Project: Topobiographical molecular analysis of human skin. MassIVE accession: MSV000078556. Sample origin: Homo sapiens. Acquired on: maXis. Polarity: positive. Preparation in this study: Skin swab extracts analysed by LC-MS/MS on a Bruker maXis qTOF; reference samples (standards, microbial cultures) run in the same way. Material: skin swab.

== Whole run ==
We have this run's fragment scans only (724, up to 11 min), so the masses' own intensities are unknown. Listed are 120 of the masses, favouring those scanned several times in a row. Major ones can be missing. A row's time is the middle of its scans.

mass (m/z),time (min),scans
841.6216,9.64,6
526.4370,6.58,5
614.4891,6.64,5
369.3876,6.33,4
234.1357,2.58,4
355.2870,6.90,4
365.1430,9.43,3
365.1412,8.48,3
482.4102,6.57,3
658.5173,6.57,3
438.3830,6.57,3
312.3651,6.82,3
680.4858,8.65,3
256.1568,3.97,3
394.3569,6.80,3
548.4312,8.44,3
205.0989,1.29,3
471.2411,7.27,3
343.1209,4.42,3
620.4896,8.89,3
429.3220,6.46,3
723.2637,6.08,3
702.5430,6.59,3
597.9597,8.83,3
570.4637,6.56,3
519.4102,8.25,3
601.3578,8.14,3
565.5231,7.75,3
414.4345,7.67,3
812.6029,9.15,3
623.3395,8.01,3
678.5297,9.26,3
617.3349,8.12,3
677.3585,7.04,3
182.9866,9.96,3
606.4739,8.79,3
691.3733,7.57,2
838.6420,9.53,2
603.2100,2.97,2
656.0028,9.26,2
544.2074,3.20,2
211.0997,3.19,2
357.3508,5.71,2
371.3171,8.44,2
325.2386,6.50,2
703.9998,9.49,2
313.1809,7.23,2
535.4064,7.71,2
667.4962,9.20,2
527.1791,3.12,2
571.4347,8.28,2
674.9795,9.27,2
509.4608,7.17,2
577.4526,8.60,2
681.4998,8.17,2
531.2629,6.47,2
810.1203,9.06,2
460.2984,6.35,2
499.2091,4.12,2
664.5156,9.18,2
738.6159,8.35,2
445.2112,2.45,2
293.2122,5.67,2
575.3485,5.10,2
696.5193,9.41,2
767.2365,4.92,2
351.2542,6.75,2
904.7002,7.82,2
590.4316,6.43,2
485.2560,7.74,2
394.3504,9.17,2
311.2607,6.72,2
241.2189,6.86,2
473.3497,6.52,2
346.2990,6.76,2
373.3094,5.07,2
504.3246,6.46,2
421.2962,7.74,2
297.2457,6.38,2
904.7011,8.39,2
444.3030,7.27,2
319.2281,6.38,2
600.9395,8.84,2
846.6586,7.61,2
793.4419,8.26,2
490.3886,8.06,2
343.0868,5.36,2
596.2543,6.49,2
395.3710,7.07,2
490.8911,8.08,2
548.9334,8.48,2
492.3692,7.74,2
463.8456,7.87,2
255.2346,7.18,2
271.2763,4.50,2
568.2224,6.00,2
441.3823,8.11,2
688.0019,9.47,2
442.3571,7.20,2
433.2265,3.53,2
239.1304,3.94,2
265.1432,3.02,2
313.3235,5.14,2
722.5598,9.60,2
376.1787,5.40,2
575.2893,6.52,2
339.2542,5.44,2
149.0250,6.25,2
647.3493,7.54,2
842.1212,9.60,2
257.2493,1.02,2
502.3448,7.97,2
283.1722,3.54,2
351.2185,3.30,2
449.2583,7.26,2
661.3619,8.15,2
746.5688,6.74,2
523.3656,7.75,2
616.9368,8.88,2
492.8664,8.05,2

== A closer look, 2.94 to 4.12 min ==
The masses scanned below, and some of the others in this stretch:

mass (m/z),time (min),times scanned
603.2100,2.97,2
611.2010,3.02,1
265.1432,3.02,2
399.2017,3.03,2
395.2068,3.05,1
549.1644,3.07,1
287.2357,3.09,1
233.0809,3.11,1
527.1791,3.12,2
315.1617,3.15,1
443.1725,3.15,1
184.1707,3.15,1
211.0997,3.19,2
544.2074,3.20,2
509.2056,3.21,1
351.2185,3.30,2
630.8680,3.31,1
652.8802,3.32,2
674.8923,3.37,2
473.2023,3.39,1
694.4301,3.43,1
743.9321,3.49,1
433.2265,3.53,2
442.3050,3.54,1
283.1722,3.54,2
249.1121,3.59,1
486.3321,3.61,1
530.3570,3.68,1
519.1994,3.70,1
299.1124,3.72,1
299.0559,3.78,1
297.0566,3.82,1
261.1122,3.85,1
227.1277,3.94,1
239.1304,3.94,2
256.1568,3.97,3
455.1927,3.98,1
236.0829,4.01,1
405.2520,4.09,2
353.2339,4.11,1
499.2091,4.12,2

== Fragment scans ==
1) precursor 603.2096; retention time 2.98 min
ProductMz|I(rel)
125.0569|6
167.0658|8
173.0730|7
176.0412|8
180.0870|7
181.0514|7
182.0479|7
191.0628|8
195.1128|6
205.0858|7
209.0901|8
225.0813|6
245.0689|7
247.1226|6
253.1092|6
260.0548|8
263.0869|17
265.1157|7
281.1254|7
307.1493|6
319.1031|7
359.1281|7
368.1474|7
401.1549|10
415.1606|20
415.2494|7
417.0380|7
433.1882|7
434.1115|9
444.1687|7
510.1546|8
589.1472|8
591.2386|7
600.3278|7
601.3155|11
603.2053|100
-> Ion formula probably C28H36NaO13+. This scan alone may not settle the call. Estimated probability 0.62.
Assigned peaks: 125.0569: C5H10NaO2+ | 167.0658: C7H12NaO3+ | 205.0858: C12H13O3+ | 209.0901: C13H14NaO+ | 265.1157: C16H18NaO2+ | 319.1031: C13H19O9+ | 415.1606: C19H27O10+ (C9H9NaO3 lost) | 417.0380: C17H14NaO11+ (C11H22O2 lost) | 603.2053: C28H36NaO13+ precursor

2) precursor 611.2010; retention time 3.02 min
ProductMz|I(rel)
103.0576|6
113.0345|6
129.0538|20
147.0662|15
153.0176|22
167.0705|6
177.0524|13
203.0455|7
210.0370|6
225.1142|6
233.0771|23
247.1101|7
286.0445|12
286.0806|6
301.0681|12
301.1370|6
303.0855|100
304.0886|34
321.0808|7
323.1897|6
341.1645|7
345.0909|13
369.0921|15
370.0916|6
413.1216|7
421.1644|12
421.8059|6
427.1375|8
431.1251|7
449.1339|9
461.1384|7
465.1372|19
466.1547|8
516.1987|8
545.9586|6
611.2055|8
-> [M+H]+ of C28H34O15; probably Hesperidin, COc1ccc(C2CC(=O)c3c(O)cc(OC4OC(COC5OC(C)C(O)C(O)C5O)C(O)C(O)C4O)cc3O2)cc1O or a near isomer. Estimated probability 0.88.
Candidates for C28H34O15 [M+H]+, with the chance of each: Hesperidin, COc1ccc(C2CC(=O)c3c(O)cc(OC4OC(COC5OC(C)C(O)C(O)C5O)C(O)C(O)C4O)cc3O2)cc1O: 0.36 | Clematin, COc1cc(C2CC(=O)c3c(O)cc(OC4OC(COC5OC(C)C(O)C(O)C5O)C(O)C(O)C4O)cc3O2)ccc1O: 0.05 | COc1cc(O)cc(C2CC(=O)c3c(O)cc(OC4OC(CO)C(O)C(O)C4OC4OC(C)C(O)C(O)C4O)cc3O2)c1: 0.03 | COc1ccc(C2CC(=O)c3c(O)cc(OC4OC(C)C(O)C(O)C4OC4OC(CO)C(O)C(O)C4O)cc3O2)cc1O: 0.03 | none of these: 0.53
Assigned peaks: 129.0538: C6H9O3+ | 147.0662: C6H11O4+ | 153.0176: C7H5O4+ | 167.0705: C9H11O3+ | 177.0524: C10H9O3+ | 233.0771: C13H13O4+ | 247.1101: C18H15O+ | 301.0681: C16H13O6+ | 303.0855: C16H15O6+ | 321.0808: C12H17O10+ | 345.0909: C18H17O7+ | 369.0921: C20H17O7+ | 413.1216: C22H21O8+ (C6H14O7 lost) | 461.1384: C23H25O10+ (C5H10O5 lost) | 465.1372: C22H25O11+ (C6H10O4 lost)

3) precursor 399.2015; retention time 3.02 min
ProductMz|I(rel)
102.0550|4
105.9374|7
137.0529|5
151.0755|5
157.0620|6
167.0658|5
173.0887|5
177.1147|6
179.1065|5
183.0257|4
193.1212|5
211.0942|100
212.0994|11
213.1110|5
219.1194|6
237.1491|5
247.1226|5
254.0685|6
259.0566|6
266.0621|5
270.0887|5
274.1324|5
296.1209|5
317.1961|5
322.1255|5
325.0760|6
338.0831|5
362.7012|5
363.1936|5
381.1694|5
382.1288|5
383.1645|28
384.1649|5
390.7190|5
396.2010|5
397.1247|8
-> Ion formula probably C18H32NaO8+. This ion alone may not settle the call. Estimated probability 0.74.
Assigned peaks: 151.0755: C9H11O2+ | 167.0658: C7H12NaO3+ | 179.1065: C11H15O2+ | 193.1212: C12H17O2+ | 219.1194: C10H19O5+ (C8H13NaO3 lost) | 237.1491: C14H21O3+ | 317.1961: C16H29O6+ (C2H3NaO2 lost) | 383.1645: C17H28NaO8+ (CH4 lost)

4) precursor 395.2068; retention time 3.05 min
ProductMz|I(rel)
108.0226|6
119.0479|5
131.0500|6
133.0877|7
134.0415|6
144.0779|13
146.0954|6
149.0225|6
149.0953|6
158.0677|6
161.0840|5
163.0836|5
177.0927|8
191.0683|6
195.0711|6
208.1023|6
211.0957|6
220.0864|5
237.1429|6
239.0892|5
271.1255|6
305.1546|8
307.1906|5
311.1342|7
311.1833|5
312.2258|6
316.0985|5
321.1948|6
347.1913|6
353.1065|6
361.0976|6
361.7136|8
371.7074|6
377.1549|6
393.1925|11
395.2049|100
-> Ion formula probably C19H32NaO7+. This ion alone may not settle the call.

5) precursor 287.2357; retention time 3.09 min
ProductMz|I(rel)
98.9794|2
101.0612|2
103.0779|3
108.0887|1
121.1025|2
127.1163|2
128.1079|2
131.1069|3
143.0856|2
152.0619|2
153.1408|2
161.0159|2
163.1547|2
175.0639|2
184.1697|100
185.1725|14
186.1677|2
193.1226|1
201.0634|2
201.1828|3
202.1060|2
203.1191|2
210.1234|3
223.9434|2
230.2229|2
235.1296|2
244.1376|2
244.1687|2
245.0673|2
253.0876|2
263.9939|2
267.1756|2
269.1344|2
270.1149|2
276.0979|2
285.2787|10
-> Ion formula probably C15H31N2O3+. Estimated probability 0.79.
Candidates for C15H30N2O3 [M+H]+, with the chance of each: carboxymethyl-dimethyl-[3-(octanoylamino)propyl]azanium, CCCCCCCC(=O)NCCC[N+](C)(C)CC(=O)[O-]: 0.46 | none of these: 0.54
Assigned peaks: 184.1697: C11H22NO+ (C4H9NO2 lost)

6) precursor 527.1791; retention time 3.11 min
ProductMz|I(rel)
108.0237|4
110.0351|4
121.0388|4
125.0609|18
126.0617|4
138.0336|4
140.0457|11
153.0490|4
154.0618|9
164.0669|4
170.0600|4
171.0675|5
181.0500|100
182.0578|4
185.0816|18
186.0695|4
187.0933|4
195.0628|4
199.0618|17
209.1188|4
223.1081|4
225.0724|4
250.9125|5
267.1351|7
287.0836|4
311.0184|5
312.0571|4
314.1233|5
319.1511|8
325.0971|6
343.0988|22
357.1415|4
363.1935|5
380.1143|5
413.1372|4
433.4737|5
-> Ion formula probably C24H31O13+. Estimated probability 0.58.
Candidates for C24H30O13 [M+H]+, with the chance of each: COc1cc(C(=O)OCC2OC(Oc3cc(OC)c(OC)c(OC)c3)C(O)C(O)C2O)cc(OC)c1O: 0.22 | none of these: 0.78
Assigned peaks: 125.0609: C7H9O2+ | 181.0500: C9H9O4+ | 185.0816: C9H13O4+ | 195.0628: C10H11O4+ | 225.0724: C11H13O5+ | 267.1351: C18H19O2+ | 319.1511: C18H23O5+ | 343.0988: C15H19O9+ (C9H12O4 lost) | 413.1372: C19H25O10+ (C5H6O3 lost)

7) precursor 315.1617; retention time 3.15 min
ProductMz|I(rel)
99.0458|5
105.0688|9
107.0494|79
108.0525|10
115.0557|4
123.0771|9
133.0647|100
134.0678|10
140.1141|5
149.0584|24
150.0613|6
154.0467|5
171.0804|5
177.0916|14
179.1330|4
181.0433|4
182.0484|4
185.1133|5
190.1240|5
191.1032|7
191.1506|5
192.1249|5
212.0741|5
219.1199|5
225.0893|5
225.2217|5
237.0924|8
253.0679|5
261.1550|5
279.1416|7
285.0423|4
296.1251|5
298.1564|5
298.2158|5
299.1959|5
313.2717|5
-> Ion formula probably C19H23O4+. This scan alone may not settle the call. Estimated probability 0.74.
Assigned peaks: 105.0688: C8H9+ | 107.0494: C7H7O+ | 133.0647: C9H9O+ (C10H14O3 lost) | 149.0584: C9H9O2+ (C10H14O2 lost) | 171.0804: C12H11O+ (C7H12O3 lost) | 177.0916: C11H13O2+ (C8H10O2 lost) | 225.0893: C15H13O2+ (C4H10O2 lost) | 237.0924: C16H13O2+

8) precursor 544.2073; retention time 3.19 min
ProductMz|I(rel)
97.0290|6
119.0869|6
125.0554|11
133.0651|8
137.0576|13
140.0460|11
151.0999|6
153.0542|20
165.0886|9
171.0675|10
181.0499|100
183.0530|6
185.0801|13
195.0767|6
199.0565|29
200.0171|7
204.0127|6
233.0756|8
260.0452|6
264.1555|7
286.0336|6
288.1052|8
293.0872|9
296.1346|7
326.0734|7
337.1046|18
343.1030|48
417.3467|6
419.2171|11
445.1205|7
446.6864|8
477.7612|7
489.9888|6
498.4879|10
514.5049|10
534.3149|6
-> Ion C24H34NO13+, likely [M+NH4]+ of C24H30O13; structure open. This scan alone may not settle the call. Estimated probability 0.74.
Candidates for C24H30O13 [M+NH4]+, with the chance of each: COc1cc(C(=O)OCC2OC(Oc3cc(OC)c(OC)c(OC)c3)C(O)C(O)C2O)cc(OC)c1O: 0.15 | none of these: 0.85
Assigned peaks: 97.0290: C5H5O2+ | 133.0651: C9H9O+ | 137.0576: C8H9O2+ | 153.0542: C8H9O3+ | 165.0886: C10H13O2+ | 181.0499: C9H9O4+ | 185.0801: C9H13O4+ | 200.0171: C7H6NO6+ | 204.0127: C6H6NO7+ | 286.0336: C14H8NO6+ | 288.1052: C12H18NO7+ | 293.0872: C11H17O9+ | 296.1346: C11H22NO8+ | 326.0734: C10H16NO11+ | 343.1030: C15H19O9+

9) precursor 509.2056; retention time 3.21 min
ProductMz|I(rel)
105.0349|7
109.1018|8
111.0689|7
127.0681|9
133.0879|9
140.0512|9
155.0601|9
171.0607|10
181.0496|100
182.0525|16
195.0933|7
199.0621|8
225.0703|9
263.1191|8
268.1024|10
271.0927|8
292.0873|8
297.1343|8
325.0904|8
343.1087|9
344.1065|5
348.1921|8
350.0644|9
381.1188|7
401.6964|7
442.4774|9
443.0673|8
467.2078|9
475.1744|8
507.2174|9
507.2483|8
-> Ion formula probably C25H33O11+. This scan alone may not settle the call. Estimated probability 0.70.
Assigned peaks: 109.1018: C8H13+ | 181.0496: C9H9O4+ | 271.0927: C16H15O4+ | 297.1343: C15H21O6+ | 325.0904: C15H17O8+ (C10H16O3 lost) | 381.1188: C18H21O9+ (C7H12O2 lost)

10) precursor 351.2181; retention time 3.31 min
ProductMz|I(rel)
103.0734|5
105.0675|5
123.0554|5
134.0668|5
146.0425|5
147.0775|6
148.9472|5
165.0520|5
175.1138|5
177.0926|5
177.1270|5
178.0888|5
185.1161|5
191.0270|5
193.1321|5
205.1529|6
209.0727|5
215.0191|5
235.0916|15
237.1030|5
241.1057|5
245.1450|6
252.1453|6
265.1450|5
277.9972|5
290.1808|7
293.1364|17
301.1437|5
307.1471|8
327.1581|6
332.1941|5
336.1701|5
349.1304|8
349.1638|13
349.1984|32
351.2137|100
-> Ion formula probably C20H31O5+. This scan alone may not settle the call.

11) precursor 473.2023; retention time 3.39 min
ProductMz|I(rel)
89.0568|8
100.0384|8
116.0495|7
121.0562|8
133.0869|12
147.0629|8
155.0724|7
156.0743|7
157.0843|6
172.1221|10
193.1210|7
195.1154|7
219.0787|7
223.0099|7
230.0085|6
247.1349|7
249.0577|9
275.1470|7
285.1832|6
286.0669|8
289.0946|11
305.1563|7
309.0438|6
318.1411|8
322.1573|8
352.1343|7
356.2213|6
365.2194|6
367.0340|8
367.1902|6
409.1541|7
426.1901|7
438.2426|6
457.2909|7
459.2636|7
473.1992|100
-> Ion C20H34NaO11+, likely [M+Na]+ of C20H34O11; structure open. This ion alone may not settle the call. Estimated probability 0.83.
Assigned peaks: 133.0869: C6H13O3+ | 147.0629: C6H11O4+ | 367.1902: C16H31O9+ (C4H3NaO2 lost) | 473.1992: C20H34NaO11+ precursor

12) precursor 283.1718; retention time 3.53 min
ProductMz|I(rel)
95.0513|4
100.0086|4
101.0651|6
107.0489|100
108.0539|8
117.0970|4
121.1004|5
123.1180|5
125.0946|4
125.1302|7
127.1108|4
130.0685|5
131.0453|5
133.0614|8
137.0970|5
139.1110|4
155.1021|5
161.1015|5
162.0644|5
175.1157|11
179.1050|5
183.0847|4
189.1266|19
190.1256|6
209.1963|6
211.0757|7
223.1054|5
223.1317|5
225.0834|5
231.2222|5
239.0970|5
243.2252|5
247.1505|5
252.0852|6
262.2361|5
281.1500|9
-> Ion formula probably C19H23O2+. Estimated probability 0.53.
Assigned peaks: 107.0489: C7H7O+ (C12H16O lost) | 121.1004: C9H13+ (C10H10O2 lost) | 123.1180: C9H15+ (C10H8O2 lost) | 125.0946: C8H13O+ (C11H10O lost) | 125.1302: C9H17+ (C10H6O2 lost) | 127.1108: C8H15O+ (C11H8O lost) | 137.0970: C9H13O+ (C10H10O lost) | 139.1110: C9H15O+ (C10H8O lost) | 179.1050: C11H15O2+ (C8H8 lost) | 189.1266: C13H17O+ (C6H6O lost) | 211.0757: C14H11O2+ (C5H12 lost)

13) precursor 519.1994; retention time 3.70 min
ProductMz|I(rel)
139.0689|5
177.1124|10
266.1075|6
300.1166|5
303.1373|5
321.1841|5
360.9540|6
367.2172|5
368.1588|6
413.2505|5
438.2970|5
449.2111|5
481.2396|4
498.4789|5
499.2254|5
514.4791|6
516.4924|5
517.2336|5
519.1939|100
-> Ion formula probably C23H32N2NaO10+. This ion alone may not settle the call.

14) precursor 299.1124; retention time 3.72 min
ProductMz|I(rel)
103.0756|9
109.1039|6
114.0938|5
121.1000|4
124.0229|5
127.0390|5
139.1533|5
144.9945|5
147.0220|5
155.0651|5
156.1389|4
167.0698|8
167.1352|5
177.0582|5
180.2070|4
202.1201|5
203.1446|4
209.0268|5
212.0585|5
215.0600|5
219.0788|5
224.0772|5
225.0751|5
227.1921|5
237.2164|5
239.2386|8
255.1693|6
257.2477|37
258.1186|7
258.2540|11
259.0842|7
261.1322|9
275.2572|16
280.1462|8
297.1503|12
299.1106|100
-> Ion formula probably C12H20NaO7+. This ion alone may not settle the call.

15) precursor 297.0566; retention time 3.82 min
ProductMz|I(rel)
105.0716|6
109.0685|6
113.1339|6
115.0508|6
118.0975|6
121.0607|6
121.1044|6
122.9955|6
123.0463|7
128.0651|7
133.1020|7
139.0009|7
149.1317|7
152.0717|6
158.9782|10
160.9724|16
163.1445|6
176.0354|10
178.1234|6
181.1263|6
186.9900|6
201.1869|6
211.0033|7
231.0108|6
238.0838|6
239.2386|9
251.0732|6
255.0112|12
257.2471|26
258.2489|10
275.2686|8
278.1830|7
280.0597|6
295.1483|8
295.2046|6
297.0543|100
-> Ion formula probably C14H15Cl2N2O+. This scan alone may not settle the call.

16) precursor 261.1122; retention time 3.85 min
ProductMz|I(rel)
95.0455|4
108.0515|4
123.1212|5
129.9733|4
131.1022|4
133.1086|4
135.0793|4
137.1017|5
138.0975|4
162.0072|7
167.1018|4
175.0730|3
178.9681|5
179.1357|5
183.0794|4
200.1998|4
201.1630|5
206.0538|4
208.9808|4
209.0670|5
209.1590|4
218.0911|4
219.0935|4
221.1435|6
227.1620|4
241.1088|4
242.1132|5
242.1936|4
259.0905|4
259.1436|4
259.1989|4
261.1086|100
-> Composition C13H18NaO4+; not identified further. This ion alone may not settle the call.

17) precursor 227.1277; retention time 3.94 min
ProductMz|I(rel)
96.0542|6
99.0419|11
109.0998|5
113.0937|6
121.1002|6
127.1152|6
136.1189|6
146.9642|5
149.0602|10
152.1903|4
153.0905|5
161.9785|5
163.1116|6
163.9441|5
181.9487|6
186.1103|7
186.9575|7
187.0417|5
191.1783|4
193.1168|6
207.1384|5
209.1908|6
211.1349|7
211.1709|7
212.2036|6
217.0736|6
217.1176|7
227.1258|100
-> Ion formula probably C12H19O4+. This spectrum alone may not be enough to confirm it.

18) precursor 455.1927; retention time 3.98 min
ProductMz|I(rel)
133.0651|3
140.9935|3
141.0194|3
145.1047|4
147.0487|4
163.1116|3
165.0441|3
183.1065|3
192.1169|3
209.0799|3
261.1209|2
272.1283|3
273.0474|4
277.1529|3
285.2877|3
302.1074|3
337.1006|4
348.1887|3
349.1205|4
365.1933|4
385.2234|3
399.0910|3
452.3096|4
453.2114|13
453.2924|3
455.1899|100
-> Ion formula probably C20H32NaO10+. This ion alone may not settle the call.

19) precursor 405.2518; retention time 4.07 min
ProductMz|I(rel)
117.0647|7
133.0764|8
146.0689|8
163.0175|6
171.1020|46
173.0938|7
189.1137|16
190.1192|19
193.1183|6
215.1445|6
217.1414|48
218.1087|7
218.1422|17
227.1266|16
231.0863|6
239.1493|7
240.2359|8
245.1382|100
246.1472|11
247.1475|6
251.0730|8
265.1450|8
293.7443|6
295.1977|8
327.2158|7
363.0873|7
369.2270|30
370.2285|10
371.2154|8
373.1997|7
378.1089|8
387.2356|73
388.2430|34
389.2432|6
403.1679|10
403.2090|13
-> Ion formula probably C20H37O8+.
Assigned peaks: 171.1020: C9H15O3+ | 173.0938: C12H13O+ | 217.1414: C11H21O4+ (C9H16O4 lost) | 227.1266: C12H19O4+ (C8H18O4 lost) | 231.0863: C10H15O6+ (C10H22O2 lost) | 239.1493: C10H23O6+ (C10H14O2 lost) | 245.1382: C12H21O5+ (C8H16O3 lost) | 251.0730: C9H15O8+ (C11H22 lost) | 327.2158: C18H31O5+ (C2H6O3 lost) | 369.2270: C20H33O6+ (2 H2O lost) | 387.2356: C20H35O7+ (H2O lost)

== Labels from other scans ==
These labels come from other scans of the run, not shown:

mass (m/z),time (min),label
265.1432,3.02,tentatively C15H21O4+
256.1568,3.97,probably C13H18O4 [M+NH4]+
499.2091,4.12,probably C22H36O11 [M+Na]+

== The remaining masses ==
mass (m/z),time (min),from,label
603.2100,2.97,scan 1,tentatively C28H36NaO13+
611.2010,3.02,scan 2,"likely Hesperidin or an isomer, C28H34O15 [M+H]+"
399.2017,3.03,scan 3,tentatively C18H32NaO8+
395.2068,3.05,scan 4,tentatively C19H32NaO7+
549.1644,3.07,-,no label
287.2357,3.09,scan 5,tentatively C15H31N2O3+
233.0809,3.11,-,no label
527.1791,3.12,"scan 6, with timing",probably [M+H]+ of the molecule that gives 544.2074 (C24H30O13)
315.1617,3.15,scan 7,tentatively C19H23O4+
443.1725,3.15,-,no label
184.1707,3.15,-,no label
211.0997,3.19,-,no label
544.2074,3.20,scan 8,probably C24H30O13 [M+NH4]+
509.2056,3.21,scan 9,tentatively C25H33O11+
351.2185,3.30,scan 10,tentatively C20H31O5+
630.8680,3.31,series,"likely a PEG-type polymer or detergent, in a series 44.026 Da apart in neutral mass"
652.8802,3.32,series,"likely a PEG-type polymer or detergent, in a series 44.026 Da apart in neutral mass"
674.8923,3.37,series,"likely a PEG-type polymer or detergent, in a series 44.026 Da apart in neutral mass"
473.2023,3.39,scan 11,probably C20H34O11 [M+Na]+
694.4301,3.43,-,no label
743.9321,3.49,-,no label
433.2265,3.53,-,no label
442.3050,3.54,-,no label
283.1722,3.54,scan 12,tentatively C19H23O2+
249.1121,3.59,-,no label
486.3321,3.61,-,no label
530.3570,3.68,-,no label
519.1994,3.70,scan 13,tentatively C23H32N2NaO10+
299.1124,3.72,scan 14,tentatively C12H20NaO7+
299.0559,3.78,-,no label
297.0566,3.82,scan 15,tentatively C14H15Cl2N2O+
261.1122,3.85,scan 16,probably C13H18NaO4+
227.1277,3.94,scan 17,tentatively C12H19O4+
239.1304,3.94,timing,probably [M+H]+ of the molecule that gives 256.1568 (C13H18O4)
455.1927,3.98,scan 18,tentatively C20H32NaO10+
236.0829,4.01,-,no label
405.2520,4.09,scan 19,tentatively C20H37O8+
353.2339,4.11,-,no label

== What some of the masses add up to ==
- At 3.20 min, 2 masses probably come from one molecule, C24H30O13: 544.2074 [M+NH4]+ and 527.1791 [M+H]+.
- At 3.97 min, 2 masses probably come from one molecule, C13H18O4: 256.1568 [M+NH4]+ and 239.1304 [M+H]+.